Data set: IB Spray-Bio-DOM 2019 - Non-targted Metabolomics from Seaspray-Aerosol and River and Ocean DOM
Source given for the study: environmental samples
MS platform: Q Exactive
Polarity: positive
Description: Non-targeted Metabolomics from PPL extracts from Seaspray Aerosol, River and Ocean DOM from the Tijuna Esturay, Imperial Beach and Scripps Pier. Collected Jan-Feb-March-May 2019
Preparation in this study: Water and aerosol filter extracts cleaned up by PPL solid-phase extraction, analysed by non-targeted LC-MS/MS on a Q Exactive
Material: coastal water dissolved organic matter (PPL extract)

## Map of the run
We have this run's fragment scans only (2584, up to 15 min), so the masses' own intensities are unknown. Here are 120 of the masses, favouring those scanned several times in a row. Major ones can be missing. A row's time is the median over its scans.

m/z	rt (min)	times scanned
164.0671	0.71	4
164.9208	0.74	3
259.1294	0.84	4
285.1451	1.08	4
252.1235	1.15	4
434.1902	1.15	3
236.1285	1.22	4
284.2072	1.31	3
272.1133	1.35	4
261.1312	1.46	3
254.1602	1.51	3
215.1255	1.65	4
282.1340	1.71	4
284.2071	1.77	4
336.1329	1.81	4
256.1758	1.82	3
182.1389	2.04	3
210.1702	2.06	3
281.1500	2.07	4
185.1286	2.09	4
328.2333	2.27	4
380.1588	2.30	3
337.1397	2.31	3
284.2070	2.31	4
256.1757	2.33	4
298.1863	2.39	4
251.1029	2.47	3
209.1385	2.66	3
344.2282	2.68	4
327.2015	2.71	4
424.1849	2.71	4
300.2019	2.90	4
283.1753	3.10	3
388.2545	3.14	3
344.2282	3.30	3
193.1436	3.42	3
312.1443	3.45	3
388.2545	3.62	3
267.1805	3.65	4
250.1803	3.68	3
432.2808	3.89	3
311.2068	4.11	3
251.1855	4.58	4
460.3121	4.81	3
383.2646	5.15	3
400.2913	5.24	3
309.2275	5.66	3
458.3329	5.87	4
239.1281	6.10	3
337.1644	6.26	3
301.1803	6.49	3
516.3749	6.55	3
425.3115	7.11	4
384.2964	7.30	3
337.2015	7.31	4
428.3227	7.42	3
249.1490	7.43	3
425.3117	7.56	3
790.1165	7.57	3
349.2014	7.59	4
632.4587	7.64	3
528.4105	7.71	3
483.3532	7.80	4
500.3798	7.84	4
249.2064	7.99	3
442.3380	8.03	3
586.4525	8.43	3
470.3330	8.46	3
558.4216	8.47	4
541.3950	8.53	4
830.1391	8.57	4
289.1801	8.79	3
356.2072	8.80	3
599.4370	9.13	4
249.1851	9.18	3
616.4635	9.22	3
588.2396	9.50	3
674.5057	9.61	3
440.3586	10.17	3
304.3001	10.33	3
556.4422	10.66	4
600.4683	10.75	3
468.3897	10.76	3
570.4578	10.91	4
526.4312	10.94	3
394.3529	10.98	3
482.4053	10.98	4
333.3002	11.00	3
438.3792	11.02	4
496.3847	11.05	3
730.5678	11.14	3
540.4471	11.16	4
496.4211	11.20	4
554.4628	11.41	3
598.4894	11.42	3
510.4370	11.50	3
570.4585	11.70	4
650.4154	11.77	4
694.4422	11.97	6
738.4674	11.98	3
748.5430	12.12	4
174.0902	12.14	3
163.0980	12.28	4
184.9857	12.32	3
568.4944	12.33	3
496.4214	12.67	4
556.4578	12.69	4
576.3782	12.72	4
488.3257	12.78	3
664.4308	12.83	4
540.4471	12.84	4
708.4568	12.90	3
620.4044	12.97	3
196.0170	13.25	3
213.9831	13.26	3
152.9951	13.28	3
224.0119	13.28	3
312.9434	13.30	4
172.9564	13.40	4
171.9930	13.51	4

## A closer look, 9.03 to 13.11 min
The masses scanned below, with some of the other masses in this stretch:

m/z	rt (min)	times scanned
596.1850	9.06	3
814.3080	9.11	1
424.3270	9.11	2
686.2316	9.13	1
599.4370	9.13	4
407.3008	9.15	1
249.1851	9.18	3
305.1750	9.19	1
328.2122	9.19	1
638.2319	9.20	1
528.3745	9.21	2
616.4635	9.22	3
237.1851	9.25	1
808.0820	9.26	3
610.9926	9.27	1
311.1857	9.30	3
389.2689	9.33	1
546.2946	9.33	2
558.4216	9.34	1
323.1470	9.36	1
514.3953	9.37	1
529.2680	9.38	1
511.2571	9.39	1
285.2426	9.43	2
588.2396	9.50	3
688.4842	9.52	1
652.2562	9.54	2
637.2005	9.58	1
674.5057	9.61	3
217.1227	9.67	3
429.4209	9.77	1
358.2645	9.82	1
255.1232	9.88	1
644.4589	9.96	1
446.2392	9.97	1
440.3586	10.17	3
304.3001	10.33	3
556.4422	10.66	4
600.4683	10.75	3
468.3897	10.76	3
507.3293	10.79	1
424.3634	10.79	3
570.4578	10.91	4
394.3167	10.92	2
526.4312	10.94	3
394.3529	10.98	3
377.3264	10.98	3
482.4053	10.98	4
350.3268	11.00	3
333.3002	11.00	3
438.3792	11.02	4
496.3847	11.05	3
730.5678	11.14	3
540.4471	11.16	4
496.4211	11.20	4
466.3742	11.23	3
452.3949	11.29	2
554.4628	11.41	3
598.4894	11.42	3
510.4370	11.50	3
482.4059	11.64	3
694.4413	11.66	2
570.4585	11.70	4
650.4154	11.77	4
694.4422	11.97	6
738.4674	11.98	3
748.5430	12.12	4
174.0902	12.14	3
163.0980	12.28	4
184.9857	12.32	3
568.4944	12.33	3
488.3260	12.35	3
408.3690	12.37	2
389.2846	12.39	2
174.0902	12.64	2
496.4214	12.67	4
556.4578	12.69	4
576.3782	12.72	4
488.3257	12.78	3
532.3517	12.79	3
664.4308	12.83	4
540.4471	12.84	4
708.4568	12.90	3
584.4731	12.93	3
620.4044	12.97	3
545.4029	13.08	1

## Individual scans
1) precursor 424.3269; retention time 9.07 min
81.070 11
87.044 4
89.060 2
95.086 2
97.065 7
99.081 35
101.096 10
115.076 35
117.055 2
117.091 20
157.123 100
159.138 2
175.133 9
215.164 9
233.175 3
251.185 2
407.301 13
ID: [M+NH4]+ of C21H42O7; best candidate, uncertain: C=CCOCC(C)OCC(C)OCC(C)OCC(C)OCC(C)OCC(C)O. Confidence 0.62. Likely class: Organooxygen compounds.
Ranked candidates for C21H42O7 [M+NH4]+:
  C=CCOCC(C)OCC(C)OCC(C)OCC(C)OCC(C)OCC(C)O, p=62%
  not listed, p=38%
Peaks:
  m/z 81.070 C6H9+
  m/z 97.065 C6H9O+
  m/z 99.081 C6H11O+
  m/z 101.096 C6H13O+
  m/z 115.076 C6H11O2+
  m/z 117.091 C6H13O2+
  m/z 157.123 C9H17O2+
  m/z 175.133 C9H19O3+
  m/z 215.164 C12H23O3+
  m/z 407.301 C21H43O7+

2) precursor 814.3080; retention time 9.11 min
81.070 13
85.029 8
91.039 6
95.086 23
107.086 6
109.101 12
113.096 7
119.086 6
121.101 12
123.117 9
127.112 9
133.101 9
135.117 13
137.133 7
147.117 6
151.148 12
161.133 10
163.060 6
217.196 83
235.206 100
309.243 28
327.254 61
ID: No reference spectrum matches. No confident formula. By mass alone: 163.060 C6H11O5+, 161.133 C12H17+, 151.148 C11H19+, 147.117 C11H15+, 137.133 C10H17+, 135.117 C10H15+, 133.101 C10H13+, 127.112 C8H15O+, 123.117 C9H15+, 121.101 C9H13+, 119.086 C9H11+, 113.096 C7H13O+, 109.101 C8H13+, 107.086 C8H11+, 95.086 C7H11+, 91.039 C3H7O3+, 85.029 C4H5O2+, 81.070 C6H9+.

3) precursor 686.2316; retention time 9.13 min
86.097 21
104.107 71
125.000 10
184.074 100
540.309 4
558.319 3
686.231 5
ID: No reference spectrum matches. No confident formula. By mass alone: 104.107 C5H14NO+, 86.097 C5H12N+.

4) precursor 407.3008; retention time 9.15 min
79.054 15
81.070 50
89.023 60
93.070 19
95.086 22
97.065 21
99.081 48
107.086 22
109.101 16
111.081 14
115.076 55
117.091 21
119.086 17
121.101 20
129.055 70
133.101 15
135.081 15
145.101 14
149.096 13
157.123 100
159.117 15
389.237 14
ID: Comes out with scan 1, and together they fit one molecule, C21H42O7, as [M+NH4]+ there and [M+H]+ here. The ion is then C21H43O7+.
Ranked candidates for C21H42O7 [M+H]+:
  C=CCOCC(C)OCC(C)OCC(C)OCC(C)OCC(C)OCC(C)O, p=21%
  not listed, p=79%
Peaks:
  m/z 79.054 C6H7+
  m/z 81.070 C6H9+
  m/z 89.023 C3H5O3+
  m/z 93.070 C7H9+
  m/z 95.086 C7H11+
  m/z 97.065 C6H9O+
  m/z 99.081 C6H11O+
  m/z 107.086 C8H11+
  m/z 109.101 C8H13+
  m/z 111.081 C7H11O+
  m/z 115.076 C6H11O2+
  m/z 117.091 C6H13O2+
  m/z 119.086 C9H11+
  m/z 121.101 C9H13+
  m/z 129.055 C6H9O3+
  m/z 133.101 C10H13+
  m/z 135.081 C9H11O+
  m/z 145.101 C11H13+
  m/z 149.096 C10H13O+
  m/z 157.123 C9H17O2+
  m/z 159.117 C12H15+

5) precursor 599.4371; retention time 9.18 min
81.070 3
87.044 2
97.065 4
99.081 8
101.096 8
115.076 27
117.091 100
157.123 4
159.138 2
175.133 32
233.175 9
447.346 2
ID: [M+H]+ of C30H62O11; best candidate, uncertain: PPG (10), CC(O)COC(C)COC(C)COC(C)COC(C)COC(C)COC(C)COC(C)COC(C)COC(C)CO. Confidence 0.51. Likely class: Organooxygen compounds.
Ranked candidates for C30H62O11 [M+H]+:
  PPG (10), CC(O)COC(C)COC(C)COC(C)COC(C)COC(C)COC(C)COC(C)COC(C)COC(C)CO, p=51%
  CC(O)COC(C)COC(C)COC(C)COC(C)COCC(C)OCC(C)OCC(C)OCC(C)OCC(C)O, p=9%
  not listed, p=40%
Peaks:
  m/z 97.065 C6H9O+
  m/z 99.081 C6H11O+
  m/z 101.096 C6H13O+
  m/z 115.076 C6H11O2+
  m/z 117.091 C6H13O2+
  m/z 175.133 C9H19O3+
  m/z 233.175 C12H25O4+

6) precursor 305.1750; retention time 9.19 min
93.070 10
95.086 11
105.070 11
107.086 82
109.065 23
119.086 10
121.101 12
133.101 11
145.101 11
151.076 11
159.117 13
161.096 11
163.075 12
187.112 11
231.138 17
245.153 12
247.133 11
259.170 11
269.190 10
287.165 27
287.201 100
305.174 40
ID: Composition C18H25O4+; not identified further. Confidence 1.00.
Peaks:
  m/z 93.070 C7H9+
  m/z 95.086 C7H11+
  m/z 105.070 C8H9+
  m/z 107.086 C8H11+
  m/z 109.065 C7H9O+
  m/z 119.086 C9H11+
  m/z 121.101 C9H13+
  m/z 133.101 C10H13+
  m/z 145.101 C11H13+
  m/z 151.076 C9H11O2+
  m/z 159.117 C12H15+
  m/z 161.096 C11H13O+
  m/z 163.075 C10H11O2+
  m/z 187.112 C13H15O+
  m/z 231.138 C15H19O2+
  m/z 245.153 C16H21O2+
  m/z 247.133 C15H19O3+
  m/z 259.170 C17H23O2+
  m/z 287.165 C18H23O3+
  m/z 305.174 precursor

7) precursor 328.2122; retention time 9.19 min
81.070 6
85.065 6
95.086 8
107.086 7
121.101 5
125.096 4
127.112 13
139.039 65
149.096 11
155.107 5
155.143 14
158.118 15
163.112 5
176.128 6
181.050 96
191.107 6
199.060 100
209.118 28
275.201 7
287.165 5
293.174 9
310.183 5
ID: C17H30NO5+; most likely C17H26O5 as [M+NH4]+. No structure assigned. Confidence 0.84.
Peaks:
  m/z 81.070 C6H9+
  m/z 85.065 C5H9O+
  m/z 95.086 C7H11+
  m/z 107.086 C8H11+
  m/z 121.101 C9H13+
  m/z 125.096 C8H13O+
  m/z 127.112 C8H15O+
  m/z 139.039 C7H7O3+
  m/z 149.096 C10H13O+
  m/z 155.107 C9H15O2+
  m/z 155.143 C10H19O+
  m/z 158.118 C8H16NO2+
  m/z 163.112 C11H15O+
  m/z 176.128 C8H18NO3+
  m/z 199.060 C9H11O5+
  m/z 209.118 C12H17O3+

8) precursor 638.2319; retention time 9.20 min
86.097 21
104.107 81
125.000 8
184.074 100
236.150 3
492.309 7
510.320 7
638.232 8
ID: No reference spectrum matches. No confident formula. By mass alone: 104.107 C5H14NO+, 86.097 C5H12N+.

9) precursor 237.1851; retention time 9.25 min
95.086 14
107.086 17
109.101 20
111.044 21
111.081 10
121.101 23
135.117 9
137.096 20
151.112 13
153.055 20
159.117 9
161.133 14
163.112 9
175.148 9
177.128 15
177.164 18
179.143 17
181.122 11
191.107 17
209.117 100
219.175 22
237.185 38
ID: C15H25O2+; most likely C15H24O2 as [M+H]+. No structure assigned. Confidence 0.82.
Ranked candidates for C15H24O2 [M+H]+:
  Isoacoron, CC1CCC2(CC1=O)C(C)CC(=O)C2C(C)C, p=14%
  not listed, p=86%
Peaks:
  m/z 95.086 C7H11+
  m/z 107.086 C8H11+
  m/z 109.101 C8H13+
  m/z 111.044 C6H7O2+
  m/z 111.081 C7H11O+
  m/z 121.101 C9H13+
  m/z 135.117 C10H15+
  m/z 137.096 C9H13O+
  m/z 151.112 C10H15O+
  m/z 159.117 C12H15+
  m/z 161.133 C12H17+
  m/z 163.112 C11H15O+
  m/z 175.148 C13H19+
  m/z 177.128 C12H17O+
  m/z 177.164 C13H21+
  m/z 179.143 C12H19O+
  m/z 181.122 C11H17O2+
  m/z 219.175 C15H23O+
  m/z 237.185 precursor

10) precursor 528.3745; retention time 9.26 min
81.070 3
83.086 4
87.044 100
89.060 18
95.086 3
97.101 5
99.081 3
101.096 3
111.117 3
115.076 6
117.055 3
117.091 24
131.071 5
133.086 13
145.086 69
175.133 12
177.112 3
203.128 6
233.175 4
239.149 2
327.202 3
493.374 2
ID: C25H54NO10+; most likely C25H50O10 as [M+NH4]+. No structure assigned. Confidence 0.85.
Peaks:
  m/z 87.044 C4H7O2+
  m/z 89.060 C4H9O2+
  m/z 97.101 C7H13+
  m/z 115.076 C6H11O2+
  m/z 117.091 C6H13O2+
  m/z 131.071 C6H11O3+
  m/z 133.086 C6H13O3+
  m/z 145.086 C7H13O3+
  m/z 175.133 C9H19O3+
  m/z 203.128 C10H19O4+
  m/z 233.175 C12H25O4+

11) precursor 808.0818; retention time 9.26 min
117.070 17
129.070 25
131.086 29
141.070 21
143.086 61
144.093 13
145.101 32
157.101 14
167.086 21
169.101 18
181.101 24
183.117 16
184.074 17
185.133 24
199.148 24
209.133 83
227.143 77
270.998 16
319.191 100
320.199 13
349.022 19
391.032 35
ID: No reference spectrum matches. No confident formula. By mass alone: 169.101 C13H13+, 157.101 C12H13+, 145.101 C11H13+, 143.086 C11H11+, 141.070 C11H9+, 131.086 C10H11+, 129.070 C10H9+, 117.070 C9H9+.

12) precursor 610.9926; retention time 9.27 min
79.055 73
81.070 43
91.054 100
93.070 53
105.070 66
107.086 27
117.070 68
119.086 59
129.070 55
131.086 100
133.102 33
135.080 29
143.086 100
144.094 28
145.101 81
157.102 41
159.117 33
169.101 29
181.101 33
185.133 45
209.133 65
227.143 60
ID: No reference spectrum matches. No confident formula. By mass alone: 169.101 C13H13+, 159.117 C12H15+, 157.102 C12H13+, 145.101 C11H13+, 143.086 C11H11+, 135.080 C9H11O+, 133.102 C10H13+, 131.086 C10H11+, 129.070 C10H9+, 119.086 C9H11+, 117.070 C9H9+, 107.086 C8H11+, 105.070 C8H9+, 93.070 C7H9+, 91.054 C7H7+, 81.070 C6H9+, 79.055 C6H7+.

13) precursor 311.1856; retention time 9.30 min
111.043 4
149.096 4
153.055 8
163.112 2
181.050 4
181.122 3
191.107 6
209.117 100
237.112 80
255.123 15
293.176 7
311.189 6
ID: C17H27O5+; most likely C17H26O5 as [M+H]+. No structure assigned. Confidence 0.83.
Peaks:
  m/z 153.055 C8H9O3+
  m/z 181.050 C9H9O4+
  m/z 191.107 C12H15O2+
  m/z 209.117 C12H17O3+
  m/z 237.112 C13H17O4+
  m/z 255.123 C13H19O5+
  m/z 293.176 C17H25O4+
  m/z 311.189 precursor

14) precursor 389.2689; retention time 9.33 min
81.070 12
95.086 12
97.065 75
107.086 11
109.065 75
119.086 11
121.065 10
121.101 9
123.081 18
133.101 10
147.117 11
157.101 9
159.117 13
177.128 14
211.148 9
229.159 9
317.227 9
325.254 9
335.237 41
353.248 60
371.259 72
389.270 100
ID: Tentatively 12beta-Hydroxy-3-oxochol-4-en-24-oic Acid, CC(CCC(=O)O)C1CCC2C3CCC4=CC(=O)CCC4(C)C3CC(O)C12C or a related isomer (C24H36O4, [M+H]+). Confidence 0.51.
Ranked candidates for C24H36O4 [M+H]+:
  12beta-Hydroxy-3-oxochol-4-en-24-oic Acid, CC(CCC(=O)O)C1CCC2C3CCC4=CC(=O)CCC4(C)C3CC(O)C12C, p=34%
  7alpha-hydroxy-3-oxochol-4-en-24-oate, CC(CCC(=O)O)C1CCC2C3C(O)CC4=CC(=O)CCC4(C)C3CCC12C, p=9%
  CC(CCC(=O)O)C1CCC2C3CCC4=CC(=O)CCC4(C)C3(O)CCC12C, p=6%
  6beta-Hydroxy-3-oxochol-4-en-24-oic Acid, CC(CCC(=O)O)C1CCC2C3CC(O)C4=CC(=O)CCC4(C)C3CCC12C, p=6%
  not listed, p=45%
Peaks:
  m/z 81.070 C6H9+
  m/z 95.086 C7H11+
  m/z 97.065 C6H9O+
  m/z 107.086 C8H11+
  m/z 109.065 C7H9O+
  m/z 119.086 C9H11+
  m/z 121.065 C8H9O+
  m/z 121.101 C9H13+
  m/z 123.081 C8H11O+
  m/z 133.101 C10H13+
  m/z 147.117 C11H15+
  m/z 157.101 C12H13+
  m/z 159.117 C12H15+
  m/z 177.128 C12H17O+
  m/z 211.148 C16H19+
  m/z 229.159 C16H21O+
  m/z 317.227 C24H29+
  m/z 325.254 C23H33O+
  m/z 335.237 C24H31O+
  m/z 353.248 C24H33O2+
  m/z 371.259 C24H35O3+
  m/z 389.270 precursor

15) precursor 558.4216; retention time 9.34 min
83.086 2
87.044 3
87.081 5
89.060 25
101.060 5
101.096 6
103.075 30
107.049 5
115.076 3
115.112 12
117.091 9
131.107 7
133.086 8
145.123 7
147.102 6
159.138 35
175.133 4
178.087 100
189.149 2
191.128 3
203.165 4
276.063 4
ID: Composition C27H60NO10+; not identified further. Confidence 0.91. Likely class: Organooxygen compounds. A better scan would help confirm this.
Peaks:
  m/z 87.081 C5H11O+
  m/z 89.060 C4H9O2+
  m/z 101.060 C5H9O2+
  m/z 101.096 C6H13O+
  m/z 103.075 C5H11O2+
  m/z 107.049 C7H7O+
  m/z 115.112 C7H15O+
  m/z 117.091 C6H13O2+
  m/z 131.107 C7H15O2+
  m/z 133.086 C6H13O3+
  m/z 145.123 C8H17O2+
  m/z 147.102 C7H15O3+
  m/z 159.138 C9H19O2+
  m/z 175.133 C9H19O3+
  m/z 178.087 C10H12NO2+
  m/z 203.165 C11H23O3+

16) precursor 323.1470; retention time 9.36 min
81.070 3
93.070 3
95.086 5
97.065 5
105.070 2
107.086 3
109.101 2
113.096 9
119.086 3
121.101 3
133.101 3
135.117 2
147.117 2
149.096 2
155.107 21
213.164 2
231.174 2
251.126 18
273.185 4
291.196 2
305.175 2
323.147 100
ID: C15H24NaO6+; most likely C15H24O6 as [M+Na]+. No structure assigned. Confidence 0.79.
Peaks:
  m/z 81.070 C6H9+
  m/z 93.070 C7H9+
  m/z 95.086 C7H11+
  m/z 97.065 C6H9O+
  m/z 105.070 C8H9+
  m/z 107.086 C8H11+
  m/z 109.101 C8H13+
  m/z 113.096 C7H13O+
  m/z 119.086 C9H11+
  m/z 121.101 C9H13+
  m/z 133.101 C10H13+
  m/z 135.117 C10H15+
  m/z 147.117 C11H15+
  m/z 149.096 C10H13O+
  m/z 155.107 C9H15O2+
  m/z 251.126 C12H20NaO4+
  m/z 323.147 precursor

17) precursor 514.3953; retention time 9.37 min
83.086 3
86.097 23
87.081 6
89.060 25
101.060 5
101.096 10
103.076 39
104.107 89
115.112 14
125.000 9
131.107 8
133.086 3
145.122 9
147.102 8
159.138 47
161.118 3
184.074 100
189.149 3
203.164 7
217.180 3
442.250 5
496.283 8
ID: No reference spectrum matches. No confident formula. By mass alone: 159.138 C9H19O2+, 147.102 C7H15O3+, 145.122 C8H17O2+, 131.107 C7H15O2+, 115.112 C7H15O+, 104.107 C5H14NO+, 103.076 C5H11O2+, 101.096 C6H13O+, 101.060 C5H9O2+, 89.060 C4H9O2+, 87.081 C5H11O+, 86.097 C5H12N+.

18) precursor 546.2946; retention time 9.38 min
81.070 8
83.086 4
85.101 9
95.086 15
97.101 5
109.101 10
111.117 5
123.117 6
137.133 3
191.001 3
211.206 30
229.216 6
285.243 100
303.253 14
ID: Tentatively the lipid SQMG 14:0 (C23H44O11S, [M+NH4]+). Confidence 0.67.
Peaks:
  m/z 81.070 C6H9+
  m/z 85.101 C6H13+
  m/z 95.086 C7H11+
  m/z 97.101 C7H13+
  m/z 109.101 C8H13+
  m/z 111.117 C8H15+
  m/z 123.117 C9H15+
  m/z 211.206 C14H27O+
  m/z 229.216 C14H29O2+
  m/z 285.243 C17H33O3+
  m/z 303.253 C17H35O4+

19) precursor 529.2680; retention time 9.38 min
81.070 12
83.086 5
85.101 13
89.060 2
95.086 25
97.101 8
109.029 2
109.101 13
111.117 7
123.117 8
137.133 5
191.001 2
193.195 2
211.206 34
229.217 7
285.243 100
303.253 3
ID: Appears at about the same time as scan 18, and the two masses fit one molecule, C23H44O11S, as [M+NH4]+ there and [M+H]+ here. Likely the lipid SQMG 14:0 (C23H44O11S, [M+H]+). Confidence 0.83.
Peaks:
  m/z 81.070 C6H9+
  m/z 83.086 C6H11+
  m/z 85.101 C6H13+
  m/z 95.086 C7H11+
  m/z 97.101 C7H13+
  m/z 109.101 C8H13+
  m/z 111.117 C8H15+
  m/z 123.117 C9H15+
  m/z 137.133 C10H17+
  m/z 211.206 C14H27O+
  m/z 229.217 C14H29O2+
  m/z 285.243 C17H33O3+

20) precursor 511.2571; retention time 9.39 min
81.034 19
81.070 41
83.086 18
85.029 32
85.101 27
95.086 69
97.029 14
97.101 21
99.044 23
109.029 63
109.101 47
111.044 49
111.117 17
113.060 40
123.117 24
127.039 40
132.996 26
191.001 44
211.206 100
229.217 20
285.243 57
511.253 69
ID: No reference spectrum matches. Tentative formulas, best first: C23H43O10S+, score 0.09. By mass alone: 127.039 C6H7O3+, 123.117 C9H15+, 113.060 C6H9O2+, 111.117 C8H15+, 111.044 C6H7O2+, 109.101 C8H13+, 109.029 C6H5O2+, 99.044 C5H7O2+, 97.101 C7H13+, 97.029 C5H5O2+, 95.086 C7H11+, 85.101 C6H13+, 85.029 C4H5O2+, 83.086 C6H11+, 81.070 C6H9+, 81.034 C5H5O+.

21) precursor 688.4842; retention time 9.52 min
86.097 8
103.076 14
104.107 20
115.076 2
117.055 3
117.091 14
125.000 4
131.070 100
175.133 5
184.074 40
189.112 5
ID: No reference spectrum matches. Tentative formulas, best first: C37H72NO6P2+, score 0.50. If C37H72NO6P2+: fragments: 175.133 C9H19O3+, 131.070 C6H11O3+, 117.091 C6H13O2+, 104.107 C5H14NO+, 103.076 C5H11O2+, 86.097 C5H12N+.

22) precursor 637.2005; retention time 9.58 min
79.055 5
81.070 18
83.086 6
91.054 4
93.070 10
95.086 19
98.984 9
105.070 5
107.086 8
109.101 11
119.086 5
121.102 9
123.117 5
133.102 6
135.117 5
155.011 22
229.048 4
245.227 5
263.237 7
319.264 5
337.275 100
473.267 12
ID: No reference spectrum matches. No confident formula. By mass alone: 135.117 C10H15+, 133.102 C10H13+, 121.102 C9H13+, 119.086 C9H11+, 109.101 C8H13+, 107.086 C8H11+, 95.086 C7H11+, 93.070 C7H9+, 83.086 C6H11+, 81.070 C6H9+, 79.055 C6H7+.

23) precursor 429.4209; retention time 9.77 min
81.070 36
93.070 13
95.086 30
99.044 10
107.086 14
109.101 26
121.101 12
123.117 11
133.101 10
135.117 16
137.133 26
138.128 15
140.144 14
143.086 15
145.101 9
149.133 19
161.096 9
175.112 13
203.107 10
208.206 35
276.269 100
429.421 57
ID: Tentatively CC(C)=CCNCCCCN(CC=C(C)C)CC1C(C)=CCC2C(C)(C)CCCC12C or a related isomer (C29H52N2, [M+H]+). Confidence 0.50.
Ranked candidates for C29H52N2 [M+H]+:
  CC(C)=CCNCCCCN(CC=C(C)C)CC1C(C)=CCC2C(C)(C)CCCC12C, p=19%
  CC(C)=CCCC(C)=CCCC(C)=CCNCCCCNCC=C(C)CCC=C(C)C (in silico), p=10%
  not listed, p=71%
Peaks:
  m/z 81.070 C6H9+
  m/z 93.070 C7H9+
  m/z 95.086 C7H11+
  m/z 107.086 C8H11+
  m/z 109.101 C8H13+
  m/z 121.101 C9H13+
  m/z 123.117 C9H15+
  m/z 133.101 C10H13+
  m/z 135.117 C10H15+
  m/z 137.133 C10H17+
  m/z 138.128 C9H16N+
  m/z 140.144 C9H18N+
  m/z 143.086 C11H11+
  m/z 145.101 C11H13+
  m/z 149.133 C11H17+
  m/z 208.206 C14H26N+
  m/z 276.269 C19H34N+
  m/z 429.421 precursor

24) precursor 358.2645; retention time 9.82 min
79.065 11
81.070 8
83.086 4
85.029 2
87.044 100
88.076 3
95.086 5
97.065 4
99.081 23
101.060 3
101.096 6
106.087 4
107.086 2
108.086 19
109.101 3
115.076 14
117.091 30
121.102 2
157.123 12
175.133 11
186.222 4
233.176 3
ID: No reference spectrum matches. No confident formula. By mass alone: 157.123 C9H17O2+, 117.091 C6H13O2+, 115.076 C6H11O2+, 101.096 C6H13O+, 99.081 C6H11O+, 95.086 C7H11+, 87.044 C4H7O2+, 81.070 C6H9+.

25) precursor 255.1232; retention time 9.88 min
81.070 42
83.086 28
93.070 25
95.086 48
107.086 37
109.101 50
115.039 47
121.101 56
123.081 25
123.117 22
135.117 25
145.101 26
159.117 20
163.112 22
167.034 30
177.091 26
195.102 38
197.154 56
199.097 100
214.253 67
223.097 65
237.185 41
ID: C13H19O5+; most likely C13H18O5 as [M+H]+. No structure assigned. Confidence 0.81.
Peaks:
  m/z 81.070 C6H9+
  m/z 83.086 C6H11+
  m/z 93.070 C7H9+
  m/z 95.086 C7H11+
  m/z 107.086 C8H11+
  m/z 109.101 C8H13+
  m/z 115.039 C5H7O3+
  m/z 121.101 C9H13+
  m/z 123.081 C8H11O+
  m/z 123.117 C9H15+
  m/z 135.117 C10H15+
  m/z 145.101 C11H13+
  m/z 159.117 C12H15+
  m/z 163.112 C11H15O+
  m/z 167.034 C8H7O4+
  m/z 177.091 C11H13O2+
  m/z 195.102 C11H15O3+
  m/z 199.097 C10H15O4+
  m/z 223.097 C12H15O4+

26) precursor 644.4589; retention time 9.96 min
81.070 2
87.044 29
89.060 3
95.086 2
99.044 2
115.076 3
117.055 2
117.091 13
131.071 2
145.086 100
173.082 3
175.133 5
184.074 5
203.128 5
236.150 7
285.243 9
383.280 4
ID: C31H66NO12+; most likely C31H62O12 as [M+NH4]+. No structure assigned. Confidence 0.85.
Peaks:
  m/z 87.044 C4H7O2+
  m/z 117.091 C6H13O2+
  m/z 145.086 C7H13O3+
  m/z 175.133 C9H19O3+
  m/z 203.128 C10H19O4+
  m/z 236.150 C10H22NO5+
  m/z 285.243 C17H33O3+

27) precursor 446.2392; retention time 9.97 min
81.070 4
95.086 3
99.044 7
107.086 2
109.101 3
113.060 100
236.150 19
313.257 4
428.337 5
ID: Best ion formula, uncertain: C21H36NO9+. Confidence 0.63.
Peaks:
  m/z 99.044 C5H7O2+
  m/z 113.060 C6H9O2+
  m/z 236.150 C10H22NO5+

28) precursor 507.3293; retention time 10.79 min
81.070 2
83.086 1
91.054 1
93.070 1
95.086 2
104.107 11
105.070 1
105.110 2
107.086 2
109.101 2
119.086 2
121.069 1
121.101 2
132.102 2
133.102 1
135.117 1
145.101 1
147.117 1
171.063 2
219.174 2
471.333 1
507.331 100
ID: C27H48NaO7+; most likely C27H48O7 as [M+Na]+. No structure assigned. This ion alone may not settle the call. Confidence 0.89.
Peaks:
  m/z 81.070 C6H9+
  m/z 83.086 C6H11+
  m/z 91.054 C7H7+
  m/z 93.070 C7H9+
  m/z 95.086 C7H11+
  m/z 105.070 C8H9+
  m/z 107.086 C8H11+
  m/z 109.101 C8H13+
  m/z 119.086 C9H11+
  m/z 121.101 C9H13+
  m/z 133.102 C10H13+
  m/z 135.117 C10H15+
  m/z 145.101 C11H13+
  m/z 147.117 C11H15+
  m/z 171.063 C6H12NaO4+
  m/z 219.174 C15H23O+
  m/z 471.333 C26H47O7+
  m/z 507.331 precursor

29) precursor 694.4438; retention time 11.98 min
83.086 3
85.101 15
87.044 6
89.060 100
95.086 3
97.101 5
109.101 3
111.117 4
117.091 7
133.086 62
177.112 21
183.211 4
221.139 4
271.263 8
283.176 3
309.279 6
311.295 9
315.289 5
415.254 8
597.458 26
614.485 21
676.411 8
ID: Tentatively CCCCCCCCCCCCCOCCOCCOCCOCCOCCOCCOCCOCCOCCOS(=O)(=O)O or a related isomer (C31H64O13S, [M+NH4]+). Confidence 0.50.
Ranked candidates for C31H64O13S [M+NH4]+:
  CCCCCCCCCCCCCOCCOCCOCCOCCOCCOCCOCCOCCOCCOS(=O)(=O)O, p=35%
  not listed, p=65%
Peaks:
  m/z 85.101 C6H13+
  m/z 87.044 C4H7O2+
  m/z 89.060 C4H9O2+
  m/z 97.101 C7H13+
  m/z 117.091 C6H13O2+
  m/z 133.086 C6H13O3+
  m/z 177.112 C8H17O4+
  m/z 271.263 C17H35O2+
  m/z 309.279 C20H37O2+
  m/z 311.295 C20H39O2+
  m/z 315.289 C19H39O3+
  m/z 415.254 C18H39O10+
  m/z 597.458 C31H65O10+

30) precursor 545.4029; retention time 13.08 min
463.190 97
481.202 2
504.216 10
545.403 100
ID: Composition C28H58NaO8+; not identified further. This ion alone may not settle the call. Much of the strong signal is not assigned to this ion.

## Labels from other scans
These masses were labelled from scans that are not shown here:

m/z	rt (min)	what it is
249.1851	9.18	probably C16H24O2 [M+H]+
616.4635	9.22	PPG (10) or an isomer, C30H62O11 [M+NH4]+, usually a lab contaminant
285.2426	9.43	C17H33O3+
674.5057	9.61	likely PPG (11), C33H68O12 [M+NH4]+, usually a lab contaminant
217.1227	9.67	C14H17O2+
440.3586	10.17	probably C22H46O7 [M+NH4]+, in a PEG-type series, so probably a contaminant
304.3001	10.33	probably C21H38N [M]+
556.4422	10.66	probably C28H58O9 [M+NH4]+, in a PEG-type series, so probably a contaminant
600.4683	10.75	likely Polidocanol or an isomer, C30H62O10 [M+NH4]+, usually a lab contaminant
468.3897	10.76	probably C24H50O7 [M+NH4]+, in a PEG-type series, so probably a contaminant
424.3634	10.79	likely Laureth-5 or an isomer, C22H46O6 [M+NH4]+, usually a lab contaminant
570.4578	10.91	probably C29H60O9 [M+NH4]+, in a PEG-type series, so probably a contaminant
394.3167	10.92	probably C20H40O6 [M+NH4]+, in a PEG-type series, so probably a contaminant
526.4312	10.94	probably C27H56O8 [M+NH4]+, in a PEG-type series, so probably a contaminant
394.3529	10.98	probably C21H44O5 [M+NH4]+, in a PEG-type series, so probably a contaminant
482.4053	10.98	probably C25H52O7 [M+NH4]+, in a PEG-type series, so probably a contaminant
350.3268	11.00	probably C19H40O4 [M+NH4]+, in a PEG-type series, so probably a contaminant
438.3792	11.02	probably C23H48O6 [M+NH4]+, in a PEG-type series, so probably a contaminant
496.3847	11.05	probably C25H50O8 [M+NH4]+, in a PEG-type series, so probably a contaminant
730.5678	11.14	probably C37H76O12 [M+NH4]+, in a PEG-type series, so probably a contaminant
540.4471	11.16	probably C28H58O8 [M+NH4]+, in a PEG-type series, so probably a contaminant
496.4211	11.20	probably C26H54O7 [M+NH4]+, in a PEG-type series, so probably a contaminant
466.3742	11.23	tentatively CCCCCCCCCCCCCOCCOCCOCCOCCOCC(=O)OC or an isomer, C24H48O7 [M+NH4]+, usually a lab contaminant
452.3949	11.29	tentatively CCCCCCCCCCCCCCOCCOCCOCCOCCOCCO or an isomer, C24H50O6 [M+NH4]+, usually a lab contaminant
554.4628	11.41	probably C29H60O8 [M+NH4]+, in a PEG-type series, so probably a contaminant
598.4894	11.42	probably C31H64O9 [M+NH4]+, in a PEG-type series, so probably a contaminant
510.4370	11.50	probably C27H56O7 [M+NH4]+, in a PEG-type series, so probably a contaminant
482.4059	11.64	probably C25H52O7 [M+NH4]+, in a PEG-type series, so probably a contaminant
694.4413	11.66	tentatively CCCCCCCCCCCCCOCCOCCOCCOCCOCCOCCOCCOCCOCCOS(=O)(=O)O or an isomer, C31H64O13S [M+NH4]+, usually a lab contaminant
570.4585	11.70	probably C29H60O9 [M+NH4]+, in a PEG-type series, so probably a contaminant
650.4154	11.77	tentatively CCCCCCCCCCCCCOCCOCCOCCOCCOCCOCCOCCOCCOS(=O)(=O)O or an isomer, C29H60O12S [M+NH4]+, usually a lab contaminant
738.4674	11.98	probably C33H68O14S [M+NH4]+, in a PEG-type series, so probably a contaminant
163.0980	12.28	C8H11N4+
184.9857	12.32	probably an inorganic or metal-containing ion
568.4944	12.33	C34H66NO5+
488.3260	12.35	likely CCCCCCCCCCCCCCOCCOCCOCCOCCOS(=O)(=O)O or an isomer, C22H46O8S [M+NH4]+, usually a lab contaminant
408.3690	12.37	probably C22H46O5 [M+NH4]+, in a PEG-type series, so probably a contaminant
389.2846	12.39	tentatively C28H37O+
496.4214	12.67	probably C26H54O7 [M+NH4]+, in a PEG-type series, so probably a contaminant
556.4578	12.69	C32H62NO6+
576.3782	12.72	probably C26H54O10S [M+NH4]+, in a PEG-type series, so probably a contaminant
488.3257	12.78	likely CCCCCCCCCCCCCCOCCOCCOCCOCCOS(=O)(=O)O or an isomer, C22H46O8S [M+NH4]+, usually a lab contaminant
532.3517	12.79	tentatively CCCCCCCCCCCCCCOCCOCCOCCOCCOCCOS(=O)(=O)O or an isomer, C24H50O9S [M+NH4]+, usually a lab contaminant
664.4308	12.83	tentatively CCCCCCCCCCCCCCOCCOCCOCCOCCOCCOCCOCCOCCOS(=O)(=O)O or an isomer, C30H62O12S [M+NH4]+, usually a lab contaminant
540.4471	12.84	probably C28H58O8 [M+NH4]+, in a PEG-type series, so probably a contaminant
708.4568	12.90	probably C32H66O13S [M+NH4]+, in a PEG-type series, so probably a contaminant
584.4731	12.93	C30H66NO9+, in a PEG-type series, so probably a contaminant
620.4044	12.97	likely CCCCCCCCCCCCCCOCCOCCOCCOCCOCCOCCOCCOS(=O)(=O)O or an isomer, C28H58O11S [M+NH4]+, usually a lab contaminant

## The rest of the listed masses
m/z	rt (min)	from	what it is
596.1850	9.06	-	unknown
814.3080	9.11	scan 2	unknown
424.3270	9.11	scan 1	tentatively C=CCOCC(C)OCC(C)OCC(C)OCC(C)OCC(C)OCC(C)O, C21H42O7 [M+NH4]+, usually a lab contaminant
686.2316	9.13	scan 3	unknown
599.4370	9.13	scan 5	tentatively PPG (10), C30H62O11 [M+H]+, usually a lab contaminant
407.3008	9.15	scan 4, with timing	probably [M+H]+ of the molecule that gives 424.3270 (tentatively C=CCOCC(C)OCC(C)OCC(C)OCC(C)OCC(C)OCC(C)O), usually a lab contaminant
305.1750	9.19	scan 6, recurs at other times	C18H25O4+ (perhaps background, or a peak's tail)
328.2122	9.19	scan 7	probably C17H26O5 [M+NH4]+
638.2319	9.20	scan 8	unknown
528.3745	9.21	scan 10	probably C25H50O10 [M+NH4]+
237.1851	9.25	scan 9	probably C15H24O2 [M+H]+
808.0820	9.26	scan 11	unknown
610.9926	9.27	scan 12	unknown
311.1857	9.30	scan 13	probably C17H26O5 [M+H]+
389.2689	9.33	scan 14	tentatively 12beta-Hydroxy-3-oxochol-4-en-24-oic Acid or an isomer, C24H36O4 [M+H]+
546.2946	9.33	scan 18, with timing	probably [M+NH4]+ of the molecule that gives 529.2680 (likely SQMG 14:0)
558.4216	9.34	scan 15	probably C27H60NO10+
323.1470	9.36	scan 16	probably C15H24O6 [M+Na]+
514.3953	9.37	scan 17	unknown
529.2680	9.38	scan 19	likely SQMG 14:0, C23H44O11S [M+H]+
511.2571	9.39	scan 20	unknown
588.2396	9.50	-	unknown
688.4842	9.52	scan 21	unknown
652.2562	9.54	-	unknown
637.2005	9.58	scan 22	unknown
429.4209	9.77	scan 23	tentatively CC(C)=CCNCCCCN(CC=C(C)C)CC1C(C)=CCC2C(C)(C)CCCC12C or an isomer, C29H52N2 [M+H]+
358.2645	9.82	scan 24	unknown
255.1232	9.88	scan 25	probably C13H18O5 [M+H]+
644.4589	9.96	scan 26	probably C31H62O12 [M+NH4]+
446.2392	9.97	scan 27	tentatively C21H36NO9+
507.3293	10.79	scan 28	probably C27H48O7 [M+Na]+
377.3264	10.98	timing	probably [M+H]+ of the molecule that gives 394.3529 (C21H44O5), in a PEG-type series, so probably a contaminant
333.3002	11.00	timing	probably [M+H]+ of the molecule that gives 350.3268 (C19H40O4), in a PEG-type series, so probably a contaminant
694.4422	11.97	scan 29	tentatively CCCCCCCCCCCCCOCCOCCOCCOCCOCCOCCOCCOCCOCCOS(=O)(=O)O or an isomer, C31H64O13S [M+NH4]+, usually a lab contaminant
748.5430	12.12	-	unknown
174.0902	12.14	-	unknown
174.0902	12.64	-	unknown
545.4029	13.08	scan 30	probably C28H58NaO8+ (the spectrum may be mixed)

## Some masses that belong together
- At 9.11 min, 2 masses probably come from one molecule, tentatively C=CCOCC(C)OCC(C)OCC(C)OCC(C)OCC(C)OCC(C)O (C21H42O7), usually a lab contaminant: 424.3270 [M+NH4]+ and 407.3008 [M+H]+.
- At 9.38 min, 2 masses probably come from one molecule, likely SQMG 14:0 (C23H44O11S): 529.2680 [M+H]+ and 546.2946 [M+NH4]+.
- At 10.98 min, 2 masses probably come from one molecule, C21H44O5, in a PEG-type series, so probably a contaminant: 394.3529 [M+NH4]+ and 377.3264 [M+H]+.
- At 11.00 min, 2 masses probably come from one molecule, C19H40O4, in a PEG-type series, so probably a contaminant: 350.3268 [M+NH4]+ and 333.3002 [M+H]+.